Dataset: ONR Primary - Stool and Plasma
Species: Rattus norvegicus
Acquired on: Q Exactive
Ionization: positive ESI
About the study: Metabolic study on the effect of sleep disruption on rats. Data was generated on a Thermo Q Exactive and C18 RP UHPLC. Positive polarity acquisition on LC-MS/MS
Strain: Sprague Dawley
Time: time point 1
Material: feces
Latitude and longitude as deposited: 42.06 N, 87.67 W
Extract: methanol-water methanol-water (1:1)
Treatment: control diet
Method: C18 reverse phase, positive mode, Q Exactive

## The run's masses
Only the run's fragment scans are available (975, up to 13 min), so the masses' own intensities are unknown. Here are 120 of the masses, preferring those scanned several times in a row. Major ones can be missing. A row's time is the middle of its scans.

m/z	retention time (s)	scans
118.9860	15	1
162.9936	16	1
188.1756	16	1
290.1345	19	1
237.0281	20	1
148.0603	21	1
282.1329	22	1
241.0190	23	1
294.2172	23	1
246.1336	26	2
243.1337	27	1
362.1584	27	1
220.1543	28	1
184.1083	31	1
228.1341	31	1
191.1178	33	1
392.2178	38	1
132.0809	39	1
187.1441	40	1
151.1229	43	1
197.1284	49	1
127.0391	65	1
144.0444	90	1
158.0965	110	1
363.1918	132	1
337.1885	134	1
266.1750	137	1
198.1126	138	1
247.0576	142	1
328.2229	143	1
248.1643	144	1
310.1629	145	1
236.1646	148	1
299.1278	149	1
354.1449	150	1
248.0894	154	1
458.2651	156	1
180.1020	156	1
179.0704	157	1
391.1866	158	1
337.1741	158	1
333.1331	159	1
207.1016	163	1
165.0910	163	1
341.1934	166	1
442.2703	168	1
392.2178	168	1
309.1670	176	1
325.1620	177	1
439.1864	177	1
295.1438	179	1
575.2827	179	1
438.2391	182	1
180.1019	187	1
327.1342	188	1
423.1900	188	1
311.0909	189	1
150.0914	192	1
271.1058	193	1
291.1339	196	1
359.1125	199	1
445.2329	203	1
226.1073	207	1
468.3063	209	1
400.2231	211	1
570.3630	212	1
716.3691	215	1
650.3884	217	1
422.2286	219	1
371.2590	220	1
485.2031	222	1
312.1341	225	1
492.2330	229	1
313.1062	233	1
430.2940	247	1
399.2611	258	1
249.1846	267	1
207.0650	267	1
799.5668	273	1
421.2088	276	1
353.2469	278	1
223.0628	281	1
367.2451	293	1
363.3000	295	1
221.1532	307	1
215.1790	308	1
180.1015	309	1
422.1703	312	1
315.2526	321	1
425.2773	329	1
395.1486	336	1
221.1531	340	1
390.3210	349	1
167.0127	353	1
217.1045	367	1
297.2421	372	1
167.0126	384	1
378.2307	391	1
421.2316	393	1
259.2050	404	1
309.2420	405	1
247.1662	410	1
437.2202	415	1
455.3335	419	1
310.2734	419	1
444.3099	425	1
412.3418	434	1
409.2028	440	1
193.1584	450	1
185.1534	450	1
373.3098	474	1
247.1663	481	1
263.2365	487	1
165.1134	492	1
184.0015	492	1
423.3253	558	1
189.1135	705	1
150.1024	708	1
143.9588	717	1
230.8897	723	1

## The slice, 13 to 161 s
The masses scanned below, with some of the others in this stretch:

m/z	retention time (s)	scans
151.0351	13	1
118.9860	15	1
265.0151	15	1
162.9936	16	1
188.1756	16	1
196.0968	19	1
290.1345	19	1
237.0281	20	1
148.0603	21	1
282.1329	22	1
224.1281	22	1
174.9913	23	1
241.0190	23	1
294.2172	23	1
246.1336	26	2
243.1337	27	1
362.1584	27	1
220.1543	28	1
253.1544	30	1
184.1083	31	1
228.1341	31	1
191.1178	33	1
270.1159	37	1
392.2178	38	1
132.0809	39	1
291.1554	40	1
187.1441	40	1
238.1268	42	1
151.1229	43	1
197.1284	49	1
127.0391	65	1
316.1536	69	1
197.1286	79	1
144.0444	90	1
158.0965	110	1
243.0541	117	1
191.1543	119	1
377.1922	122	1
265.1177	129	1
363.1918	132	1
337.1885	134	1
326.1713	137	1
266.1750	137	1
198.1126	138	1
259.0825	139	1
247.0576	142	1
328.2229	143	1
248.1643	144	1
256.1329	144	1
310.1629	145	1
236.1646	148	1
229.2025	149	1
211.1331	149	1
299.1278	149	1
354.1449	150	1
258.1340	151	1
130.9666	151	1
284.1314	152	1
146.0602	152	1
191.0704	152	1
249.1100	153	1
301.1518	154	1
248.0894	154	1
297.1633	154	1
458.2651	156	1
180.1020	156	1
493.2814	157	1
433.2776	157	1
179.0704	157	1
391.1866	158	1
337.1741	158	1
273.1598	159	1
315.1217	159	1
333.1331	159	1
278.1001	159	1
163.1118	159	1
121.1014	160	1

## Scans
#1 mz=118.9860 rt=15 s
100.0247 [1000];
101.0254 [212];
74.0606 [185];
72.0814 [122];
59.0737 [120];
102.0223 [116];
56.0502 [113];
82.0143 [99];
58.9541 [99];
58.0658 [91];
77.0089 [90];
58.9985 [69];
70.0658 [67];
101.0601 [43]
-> No confident match or formula.

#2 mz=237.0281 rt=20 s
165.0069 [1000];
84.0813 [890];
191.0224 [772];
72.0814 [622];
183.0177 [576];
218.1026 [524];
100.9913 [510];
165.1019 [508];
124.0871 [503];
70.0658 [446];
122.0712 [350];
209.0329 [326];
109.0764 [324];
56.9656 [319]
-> Mass differences fit CO to 209.0329, CH2O2 to 191.0224, C6H12O6 to 56.9656. By mass alone: 84.0813 C5H10N+, 72.0814 C4H10N+, 70.0658 C4H8N+. Possible markers: 84.0813 (lysine or pipecolate immonium), 70.0658 (proline immonium).

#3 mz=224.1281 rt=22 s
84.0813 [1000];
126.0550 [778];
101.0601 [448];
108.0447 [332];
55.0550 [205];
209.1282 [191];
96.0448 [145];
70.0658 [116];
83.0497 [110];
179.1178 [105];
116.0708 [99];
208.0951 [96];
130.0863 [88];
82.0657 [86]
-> Tentative composition C12H18NO3+. (p = 0.69).
Peak assignments: 130.0863 C6H12NO2+ | 126.0550 C6H8NO2+ | 116.0708 C5H10NO2+ | 108.0447 C6H6NO+ | 101.0601 C5H9O2+ | 96.0448 C5H6NO+ | 84.0813 C5H10N+ | 83.0497 C5H7O+ | 82.0657 C5H8N+ | 70.0658 C4H8N+ | 55.0550 C4H7+

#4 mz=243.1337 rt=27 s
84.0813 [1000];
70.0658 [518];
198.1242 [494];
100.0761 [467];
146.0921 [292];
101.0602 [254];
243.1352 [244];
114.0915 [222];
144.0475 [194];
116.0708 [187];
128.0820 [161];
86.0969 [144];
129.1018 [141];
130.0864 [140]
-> Likely formula C11H18N2O4 ([M+H]+, ion C11H19N2O4+). (p = 0.90).
Ranked candidates for C11H18N2O4 [M+H]+: NCCCCC(=O)C(=O)N1CCCC1C(=O)O (in silico) 16% | other 84%
Peak assignments: 243.1352 C11H19N2O4+ (precursor) | 130.0864 C6H12NO2+ | 129.1018 C6H13N2O+ | 116.0708 C5H10NO2+ | 114.0915 C6H12NO+ | 101.0602 C5H9O2+ | 100.0761 C5H10NO+ | 86.0969 C5H12N+ | 84.0813 C5H10N+ | 70.0658 C4H8N+

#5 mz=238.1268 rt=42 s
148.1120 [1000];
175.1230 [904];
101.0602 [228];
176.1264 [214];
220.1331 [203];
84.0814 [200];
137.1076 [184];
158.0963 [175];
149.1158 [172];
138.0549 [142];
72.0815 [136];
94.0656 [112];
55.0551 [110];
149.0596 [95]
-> Tentative composition C12H17N2O3+. What was isolated is the M+1 isotope of that ion. (p = 0.86)

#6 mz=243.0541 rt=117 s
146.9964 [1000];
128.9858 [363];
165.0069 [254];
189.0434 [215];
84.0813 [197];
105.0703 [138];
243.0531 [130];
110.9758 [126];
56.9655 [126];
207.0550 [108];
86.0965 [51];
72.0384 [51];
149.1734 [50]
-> Mass differences fit C6H6 to 165.0069. By mass alone: 105.0703 C8H9+, 84.0813 C5H10N+. Possible markers: 84.0813 (lysine or pipecolate immonium).

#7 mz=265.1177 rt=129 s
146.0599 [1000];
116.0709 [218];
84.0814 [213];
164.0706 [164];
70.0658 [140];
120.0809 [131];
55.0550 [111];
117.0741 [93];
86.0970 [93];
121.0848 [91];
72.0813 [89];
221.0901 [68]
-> Tentative composition C13H17N2O4+. (p = 0.85).
Peak assignments: 164.0706 C9H10NO2+ | 146.0599 C9H8NO+ | 120.0809 C8H10N+ | 116.0709 C5H10NO2+ | 86.0970 C5H12N+ | 84.0814 C5H10N+ | 72.0813 C4H10N+ | 70.0658 C4H8N+ | 55.0550 C4H7+

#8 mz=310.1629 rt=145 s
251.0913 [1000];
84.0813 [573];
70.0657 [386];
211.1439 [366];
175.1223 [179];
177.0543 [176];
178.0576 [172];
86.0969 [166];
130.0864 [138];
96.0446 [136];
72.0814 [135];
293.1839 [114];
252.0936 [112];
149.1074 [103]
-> Tentative composition C14H25NNaO5+. This ion alone may not settle the call.

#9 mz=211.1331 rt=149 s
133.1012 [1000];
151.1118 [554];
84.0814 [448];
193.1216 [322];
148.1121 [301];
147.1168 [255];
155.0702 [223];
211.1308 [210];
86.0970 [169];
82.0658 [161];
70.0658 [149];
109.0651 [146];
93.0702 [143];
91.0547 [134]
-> Mass differences fit C4H8 to 155.0702, C2H4O2 to 151.1118, CH2O2 + H2O to 147.1168. By mass alone: 155.0702 C8H11O3+, 151.1118 C10H15O+, 148.1121 C10H14N+, 147.1168 C11H15+, 133.1012 C10H13+, 109.0651 C7H9O+, 93.0702 C7H9+, 91.0547 C7H7+, 86.0970 C5H12N+. Possible markers: 86.0970 (leucine or isoleucine immonium).

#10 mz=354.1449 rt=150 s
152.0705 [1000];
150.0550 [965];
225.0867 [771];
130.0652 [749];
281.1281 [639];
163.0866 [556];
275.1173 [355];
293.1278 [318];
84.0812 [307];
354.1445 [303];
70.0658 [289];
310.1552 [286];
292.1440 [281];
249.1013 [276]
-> Tentatively Cc1ncc(CO)c(C2NC(C(=O)O)Cc3c2[nH]c2ccccc32)c1O (C19H19N3O4, [M+H]+). (p = 0.52).
Ranked candidates for C19H19N3O4 [M+H]+: Cc1ncc(CO)c(C2NC(C(=O)O)Cc3c2[nH]c2ccccc32)c1O 52% | other 48%
Peak assignments: 354.1445 C19H20N3O4+ (precursor) | 310.1552 C18H20N3O2+ | 293.1278 C18H17N2O2+ | 292.1440 C18H18N3O+ | 281.1281 C17H17N2O2+ | 275.1173 C18H15N2O+ | 225.0867 C10H13N2O4+ | 163.0866 C9H11N2O+ | 152.0705 C8H10NO2+ | 150.0550 C8H8NO2+ | 130.0652 C9H8N+ | 84.0812 C5H10N+ | 70.0658 C4H8N+

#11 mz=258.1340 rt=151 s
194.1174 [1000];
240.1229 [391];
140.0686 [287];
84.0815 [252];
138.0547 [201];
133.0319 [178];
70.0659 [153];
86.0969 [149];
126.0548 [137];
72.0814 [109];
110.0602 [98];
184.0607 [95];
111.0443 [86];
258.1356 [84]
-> Tentative composition C12H20NO5+. This ion alone may not settle the call. (p = 0.69).
Peak assignments: 258.1356 C12H20NO5+ (precursor) | 240.1229 C12H18NO4+ | 194.1174 C11H16NO2+ | 184.0607 C8H10NO4+ | 138.0547 C7H8NO2+ | 126.0548 C6H8NO2+ | 111.0443 C6H7O2+ | 110.0602 C6H8NO+ | 86.0969 C5H12N+ | 84.0815 C5H10N+ | 72.0814 C4H10N+ | 70.0659 C4H8N+

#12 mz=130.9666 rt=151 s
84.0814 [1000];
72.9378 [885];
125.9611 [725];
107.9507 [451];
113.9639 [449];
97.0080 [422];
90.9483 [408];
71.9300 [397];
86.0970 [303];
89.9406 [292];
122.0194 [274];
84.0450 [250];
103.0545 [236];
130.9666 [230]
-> Likely iron adduct ion: FeC2H5NO2+. (p = 0.97)

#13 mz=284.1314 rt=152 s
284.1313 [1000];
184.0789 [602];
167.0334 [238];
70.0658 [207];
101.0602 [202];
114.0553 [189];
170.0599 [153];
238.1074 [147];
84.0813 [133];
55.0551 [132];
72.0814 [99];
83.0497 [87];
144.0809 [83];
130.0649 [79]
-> By mass alone: 114.0553 C5H8NO2+, 101.0602 C5H9O2+, 84.0813 C5H10N+, 83.0497 C5H7O+, 72.0814 C4H10N+, 70.0658 C4H8N+. Possible markers: 84.0813 (lysine or pipecolate immonium), 70.0658 (proline immonium).

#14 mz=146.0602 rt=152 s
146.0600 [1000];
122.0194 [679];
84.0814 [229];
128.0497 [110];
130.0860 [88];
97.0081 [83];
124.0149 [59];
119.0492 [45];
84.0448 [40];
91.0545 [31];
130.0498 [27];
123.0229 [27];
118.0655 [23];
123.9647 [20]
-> The ion is C9H8NO+. This scan alone may not settle the call.

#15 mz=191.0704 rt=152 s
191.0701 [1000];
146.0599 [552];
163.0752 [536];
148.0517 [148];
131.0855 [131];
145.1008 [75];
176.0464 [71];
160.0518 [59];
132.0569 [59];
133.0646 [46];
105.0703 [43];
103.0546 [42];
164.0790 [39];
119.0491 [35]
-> Likely 3,4-Dimethoxycinnamic acid, COc1ccc(C=CC(=O)O)cc1OC (C11H12O4, [M+H-H2O]+). (p = 0.86).
Ranked candidates for C11H12O4 [M+H-H2O]+: 3,4-Dimethoxycinnamic acid, COc1ccc(C=CC(=O)O)cc1OC 86% | other 14%
Peak assignments: 191.0701 C11H11O3+ (precursor) | 176.0464 C10H8O3+• | 163.0752 C10H11O2+ | 160.0518 C10H8O2+• | 148.0517 C9H8O2+• | 133.0646 C9H9O+ | 132.0569 C9H8O+• | 119.0491 C8H7O+ | 105.0703 C8H9+ | 103.0546 C8H7+

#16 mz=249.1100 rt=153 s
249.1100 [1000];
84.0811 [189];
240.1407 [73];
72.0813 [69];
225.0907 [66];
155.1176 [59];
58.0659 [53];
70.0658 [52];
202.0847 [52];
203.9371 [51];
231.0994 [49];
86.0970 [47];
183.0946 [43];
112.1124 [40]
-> Mass differences fit H2O to 231.0994. By mass alone: 112.1124 C7H14N+, 86.0970 C5H12N+, 84.0811 C5H10N+, 72.0813 C4H10N+, 70.0658 C4H8N+, 58.0659 C3H8N+. Possible markers: 86.0970 (leucine or isoleucine immonium), 84.0811 (lysine or pipecolate immonium), 70.0658 (proline immonium).

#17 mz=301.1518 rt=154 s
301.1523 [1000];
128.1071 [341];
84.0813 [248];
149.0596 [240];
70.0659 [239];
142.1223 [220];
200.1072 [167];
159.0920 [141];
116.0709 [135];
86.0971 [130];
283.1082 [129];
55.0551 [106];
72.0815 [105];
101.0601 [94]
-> Likely formula C15H22N2O3 ([M+Na]+, ion C15H22N2NaO3+). This scan alone may not settle the call. (p = 0.77).
Ranked candidates for C15H22N2O3 [M+Na]+: tolycaine, CCN(CC)CC(=O)Nc1c(C)cccc1C(=O)OC 33% | other 67%
Peak assignments: 301.1523 C15H22N2NaO3+ (precursor) | 200.1072 C13H14NO+ | 159.0920 C10H11N2+ | 149.0596 C9H9O2+ | 142.1223 C8H16NO+ | 128.1071 C7H14NO+ | 116.0709 C5H10NO2+ | 101.0601 C5H9O2+ | 86.0971 C5H12N+ | 84.0813 C5H10N+ | 72.0815 C4H10N+ | 70.0659 C4H8N+ | 55.0551 C4H7+

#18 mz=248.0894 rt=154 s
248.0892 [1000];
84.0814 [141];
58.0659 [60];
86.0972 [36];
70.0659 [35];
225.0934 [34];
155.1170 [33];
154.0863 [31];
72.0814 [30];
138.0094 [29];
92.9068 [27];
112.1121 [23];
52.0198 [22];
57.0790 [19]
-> Likely formula C11H15NO4 ([M+Na]+, ion C11H15NNaO4+). This scan alone may not settle the call. (p = 0.77).
Ranked candidates for C11H15NO4 [M+Na]+: Etilevodopa, CCOC(=O)C(N)Cc1ccc(O)c(O)c1 24% | COC(=O)C1=C(C)NC(C)=C(C(=O)OC)C1 3% | other 73%
Peak assignments: 248.0892 C11H15NNaO4+ (precursor) | 154.0863 C8H12NO2+ | 112.1121 C7H14N+ | 86.0972 C5H12N+ | 84.0814 C5H10N+ | 72.0814 C4H10N+ | 70.0659 C4H8N+ | 58.0659 C3H8N+

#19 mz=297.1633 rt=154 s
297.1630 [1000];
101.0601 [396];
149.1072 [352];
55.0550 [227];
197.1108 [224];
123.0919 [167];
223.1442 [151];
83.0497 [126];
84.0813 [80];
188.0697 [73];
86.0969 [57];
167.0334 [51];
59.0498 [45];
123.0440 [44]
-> By mass alone: 149.1072 C9H13N2+, 123.0919 C7H11N2+, 123.0440 C7H7O2+, 101.0601 C5H9O2+, 86.0969 C5H12N+, 84.0813 C5H10N+, 83.0497 C5H7O+, 59.0498 C3H7O+. Possible markers: 84.0813 (lysine or pipecolate immonium).

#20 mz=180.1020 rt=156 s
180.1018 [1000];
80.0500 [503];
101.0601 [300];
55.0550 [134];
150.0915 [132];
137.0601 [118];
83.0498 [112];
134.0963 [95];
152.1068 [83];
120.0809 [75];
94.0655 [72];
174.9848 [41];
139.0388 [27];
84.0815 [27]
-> [M]+ of C10H14NO2; a weak lead is carboxybutylpyridinium, O=C(O)CCCC[n+]1ccccc1 or something close to it. (p = 0.52).
Ranked candidates for C10H14NO2 [M]+: carboxybutylpyridinium, O=C(O)CCCC[n+]1ccccc1 39% | other 61%
Peak assignments: 180.1018 C10H14NO2+ (precursor) | 152.1068 C9H14NO+ | 150.0915 C9H12NO+ | 137.0601 C8H9O2+ | 134.0963 C9H12N+ | 120.0809 C8H10N+ | 101.0601 C5H9O2+ | 94.0655 C6H8N+ | 84.0815 C5H10N+ | 83.0498 C5H7O+ | 80.0500 C5H6N+ | 55.0550 C4H7+

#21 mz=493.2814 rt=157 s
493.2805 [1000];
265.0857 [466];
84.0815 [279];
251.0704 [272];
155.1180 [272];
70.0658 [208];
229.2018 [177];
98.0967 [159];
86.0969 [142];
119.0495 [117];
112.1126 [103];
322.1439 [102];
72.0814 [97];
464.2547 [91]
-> [M+H]+ of C28H36N4O4; a weak lead is O=C1C2c3cc(ccc3OC2c2ccc(O)cc2)C2CC(O)=NCCCN1CCCCNCCCN2 or something close to it. (p = 0.51).
Ranked candidates for C28H36N4O4 [M+H]+: O=C1C2c3cc(ccc3OC2c2ccc(O)cc2)C2CC(O)=NCCCN1CCCCNCCCN2 37% | O=C1CC2NCCCNCCCCN(CCCN1)C(=O)C=Cc1ccc(O)c(c1)Oc1ccc2cc1 6% | O=C1CC2NCCCCNCCCN(CCCN1)C(=O)C1c3cc2ccc3OC1c1ccc(O)cc1 4% | O=C1CC2NCCCNCCCCN(CCCN1)C(=O)C1c3c(cccc32)OC1c1ccc(O)cc1 4% | other 49%
Peak assignments: 493.2805 C28H37N4O4+ (precursor) | 464.2547 C27H34N3O4+ | 322.1439 C20H20NO3+ | 265.0857 C17H13O3+ | 251.0704 C16H11O3+ | 229.2018 C11H25N4O+ | 155.1180 C8H15N2O+ | 119.0495 C8H7O+ | 112.1126 C7H14N+ | 98.0967 C6H12N+ | 86.0969 C5H12N+ | 84.0815 C5H10N+ | 72.0814 C4H10N+ | 70.0658 C4H8N+

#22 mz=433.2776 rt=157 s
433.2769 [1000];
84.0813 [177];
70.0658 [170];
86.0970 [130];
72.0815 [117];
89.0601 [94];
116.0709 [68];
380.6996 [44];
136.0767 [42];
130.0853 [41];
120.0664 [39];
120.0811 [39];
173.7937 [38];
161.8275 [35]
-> By mass alone: 120.0811 C8H10N+, 120.0664 C4H10NO3+, 116.0709 C5H10NO2+, 89.0601 C4H9O2+, 86.0970 C5H12N+, 84.0813 C5H10N+, 72.0815 C4H10N+, 70.0658 C4H8N+. Possible markers: 120.0811 (phenylalanine immonium), 89.0601 (polyethylene glycol unit), 86.0970 (leucine or isoleucine immonium).

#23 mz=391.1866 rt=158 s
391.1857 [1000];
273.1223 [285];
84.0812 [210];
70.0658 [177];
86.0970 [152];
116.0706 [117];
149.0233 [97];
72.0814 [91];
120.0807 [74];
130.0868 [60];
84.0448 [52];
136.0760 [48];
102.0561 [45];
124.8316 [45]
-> Tentative composition C20H27N2O6+. This ion alone may not settle the call. (p = 0.58).
Peak assignments: 391.1857 C20H27N2O6+ (precursor) | 149.0233 C8H5O3+ | 136.0760 C8H10NO+ | 130.0868 C6H12NO2+ | 120.0807 C8H10N+ | 116.0706 C5H10NO2+ | 102.0561 C4H8NO2+ | 86.0970 C5H12N+ | 84.0812 C5H10N+ | 84.0448 C4H6NO+ | 72.0814 C4H10N+ | 70.0658 C4H8N+

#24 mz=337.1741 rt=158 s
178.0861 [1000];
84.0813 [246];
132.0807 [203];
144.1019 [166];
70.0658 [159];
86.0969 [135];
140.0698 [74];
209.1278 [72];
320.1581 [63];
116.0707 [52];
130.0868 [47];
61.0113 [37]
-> Likely formula C17H24N2O5 ([M+H]+, ion C17H25N2O5+). This scan alone may not settle the call. (p = 0.70).
Ranked candidates for C17H24N2O5 [M+H]+: CC(C)CC(NC(=O)C(Cc1ccccc1)NCC(=O)O)C(=O)O 31% | CC(C)CC(NC(=O)CNC(Cc1ccccc1)C(=O)O)C(=O)O (in silico) 3% | other 66%
Peak assignments: 209.1278 C11H17N2O2+ | 178.0861 C10H12NO2+ | 144.1019 C7H14NO2+ | 132.0807 C9H10N+ | 130.0868 C6H12NO2+ | 116.0707 C5H10NO2+ | 86.0969 C5H12N+ | 84.0813 C5H10N+ | 70.0658 C4H8N+

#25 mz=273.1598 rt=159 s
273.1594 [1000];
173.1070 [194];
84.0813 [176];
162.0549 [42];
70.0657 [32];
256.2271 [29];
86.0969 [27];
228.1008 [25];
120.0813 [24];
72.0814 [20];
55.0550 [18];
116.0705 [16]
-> Tentative composition C16H21N2O2+. This scan alone may not settle the call. (p = 0.72).
Peak assignments: 273.1594 C16H21N2O2+ (precursor) | 173.1070 C11H13N2+ | 162.0549 C9H8NO2+ | 120.0813 C8H10N+ | 116.0705 C5H10NO2+ | 86.0969 C5H12N+ | 84.0813 C5H10N+ | 72.0814 C4H10N+ | 70.0657 C4H8N+ | 55.0550 C4H7+

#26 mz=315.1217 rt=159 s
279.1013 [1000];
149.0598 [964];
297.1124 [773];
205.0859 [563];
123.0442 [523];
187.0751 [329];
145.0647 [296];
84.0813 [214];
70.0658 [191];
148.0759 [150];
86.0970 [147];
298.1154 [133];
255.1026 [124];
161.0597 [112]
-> Mass differences fit H2O to 297.1124, 2 H2O to 279.1013. By mass alone: 123.0442 C7H7O2+, 86.0970 C5H12N+, 84.0813 C5H10N+, 70.0658 C4H8N+. Possible markers: 84.0813 (lysine or pipecolate immonium), 70.0658 (proline immonium). Ranked ion formulas (unconfirmed): C13H20ClN4O3+, score 0.16.

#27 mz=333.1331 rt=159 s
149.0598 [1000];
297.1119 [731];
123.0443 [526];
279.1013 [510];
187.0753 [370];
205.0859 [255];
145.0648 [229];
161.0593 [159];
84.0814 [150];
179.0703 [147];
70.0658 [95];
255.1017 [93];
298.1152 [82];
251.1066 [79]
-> Mass differences fit 2 H2O to 297.1119, 3 H2O to 279.1013, C6H10O4 to 187.0753. By mass alone: 123.0443 C7H7O2+, 84.0814 C5H10N+, 70.0658 C4H8N+.

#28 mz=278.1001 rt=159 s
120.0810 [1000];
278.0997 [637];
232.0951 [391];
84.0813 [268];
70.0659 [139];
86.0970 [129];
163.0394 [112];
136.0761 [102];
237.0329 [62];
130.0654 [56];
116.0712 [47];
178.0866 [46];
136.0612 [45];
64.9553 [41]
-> Mass differences fit CH2O2 to 232.0951. By mass alone: 136.0761 C8H10NO+, 120.0810 C8H10N+, 86.0970 C5H12N+, 84.0813 C5H10N+, 70.0659 C4H8N+. Possible markers: 120.0810 (phenylalanine immonium), 84.0813 (lysine or pipecolate immonium). Ranked ion formulas (unconfirmed): C12H17NNaO5+, score 0.10.

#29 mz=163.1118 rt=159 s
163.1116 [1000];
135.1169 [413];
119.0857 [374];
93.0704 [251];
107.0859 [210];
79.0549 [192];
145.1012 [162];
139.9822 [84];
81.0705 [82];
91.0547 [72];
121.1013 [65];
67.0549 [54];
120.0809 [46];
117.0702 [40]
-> Mass differences fit H2O to 145.1012, CO to 135.1169, C2H2O to 121.1013. Ranked ion formulas (unconfirmed): C11H15O+, score 0.96. If C11H15O+: fragments: 145.1012 C11H13+, 135.1169 C10H15+, 121.1013 C9H13+, 119.0857 C9H11+, 117.0702 C9H9+, 107.0859 C8H11+, 93.0704 C7H9+, 91.0547 C7H7+, 81.0705 C6H9+, 79.0549 C6H7+, 67.0549 C5H7+.

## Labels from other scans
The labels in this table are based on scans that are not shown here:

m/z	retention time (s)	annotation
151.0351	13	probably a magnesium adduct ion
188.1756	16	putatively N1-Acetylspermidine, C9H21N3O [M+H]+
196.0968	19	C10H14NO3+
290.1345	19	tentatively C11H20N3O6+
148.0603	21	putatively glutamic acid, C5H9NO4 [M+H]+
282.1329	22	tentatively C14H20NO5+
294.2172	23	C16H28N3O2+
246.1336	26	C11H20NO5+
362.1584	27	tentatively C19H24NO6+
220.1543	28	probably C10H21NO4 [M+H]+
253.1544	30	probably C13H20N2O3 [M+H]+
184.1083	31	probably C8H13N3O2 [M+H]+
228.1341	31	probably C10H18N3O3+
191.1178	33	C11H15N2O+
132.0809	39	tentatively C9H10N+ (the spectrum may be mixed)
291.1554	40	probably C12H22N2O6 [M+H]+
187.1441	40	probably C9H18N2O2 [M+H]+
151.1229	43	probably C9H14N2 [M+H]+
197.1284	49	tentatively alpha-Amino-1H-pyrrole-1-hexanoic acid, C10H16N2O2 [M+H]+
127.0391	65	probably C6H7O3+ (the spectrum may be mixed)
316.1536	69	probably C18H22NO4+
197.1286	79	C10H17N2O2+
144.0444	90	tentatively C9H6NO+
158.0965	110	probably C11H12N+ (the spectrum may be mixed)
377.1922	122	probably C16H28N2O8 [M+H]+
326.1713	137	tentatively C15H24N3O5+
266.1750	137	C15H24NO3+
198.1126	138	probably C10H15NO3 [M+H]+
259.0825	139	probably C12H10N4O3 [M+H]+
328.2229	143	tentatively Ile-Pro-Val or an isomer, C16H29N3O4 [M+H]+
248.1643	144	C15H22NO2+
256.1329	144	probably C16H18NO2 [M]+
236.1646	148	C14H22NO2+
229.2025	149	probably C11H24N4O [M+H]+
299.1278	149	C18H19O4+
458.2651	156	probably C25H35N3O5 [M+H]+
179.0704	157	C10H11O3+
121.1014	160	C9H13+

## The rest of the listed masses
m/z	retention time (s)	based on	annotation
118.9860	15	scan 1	unknown
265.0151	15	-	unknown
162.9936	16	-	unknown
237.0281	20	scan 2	unknown
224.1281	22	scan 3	tentatively C12H18NO3+
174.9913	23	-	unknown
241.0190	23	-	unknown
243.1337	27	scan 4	probably C11H18N2O4 [M+H]+
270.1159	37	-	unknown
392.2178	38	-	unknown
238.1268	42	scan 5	perhaps an isotope peak of C12H17N2O3+
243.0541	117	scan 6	unknown
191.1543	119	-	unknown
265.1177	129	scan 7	tentatively C13H17N2O4+
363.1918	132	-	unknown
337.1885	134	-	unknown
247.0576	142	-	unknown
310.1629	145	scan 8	tentatively C14H25NNaO5+
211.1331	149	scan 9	unknown
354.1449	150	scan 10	tentatively Cc1ncc(CO)c(C2NC(C(=O)O)Cc3c2[nH]c2ccccc32)c1O, C19H19N3O4 [M+H]+
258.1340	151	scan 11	tentatively C12H20NO5+
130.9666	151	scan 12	probably an iron adduct ion
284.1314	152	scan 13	unknown
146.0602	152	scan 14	probably C9H8NO+
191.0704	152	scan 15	likely 3,4-Dimethoxycinnamic acid, C11H12O4 [M+H-H2O]+
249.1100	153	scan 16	unknown
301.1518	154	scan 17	probably C15H22N2O3 [M+Na]+
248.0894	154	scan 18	probably C11H15NO4 [M+Na]+
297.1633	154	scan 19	unknown
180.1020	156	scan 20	tentatively carboxybutylpyridinium or an isomer, C10H14NO2 [M]+
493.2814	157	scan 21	tentatively O=C1C2c3cc(ccc3OC2c2ccc(O)cc2)C2CC(O)=NCCCN1CCCCNCCCN2 or an isomer, C28H36N4O4 [M+H]+
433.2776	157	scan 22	unknown
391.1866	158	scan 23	tentatively C20H27N2O6+
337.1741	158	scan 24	probably C17H24N2O5 [M+H]+
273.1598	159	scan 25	tentatively C16H21N2O2+
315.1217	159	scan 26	unknown
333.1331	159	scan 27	unknown
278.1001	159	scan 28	unknown
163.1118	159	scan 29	unknown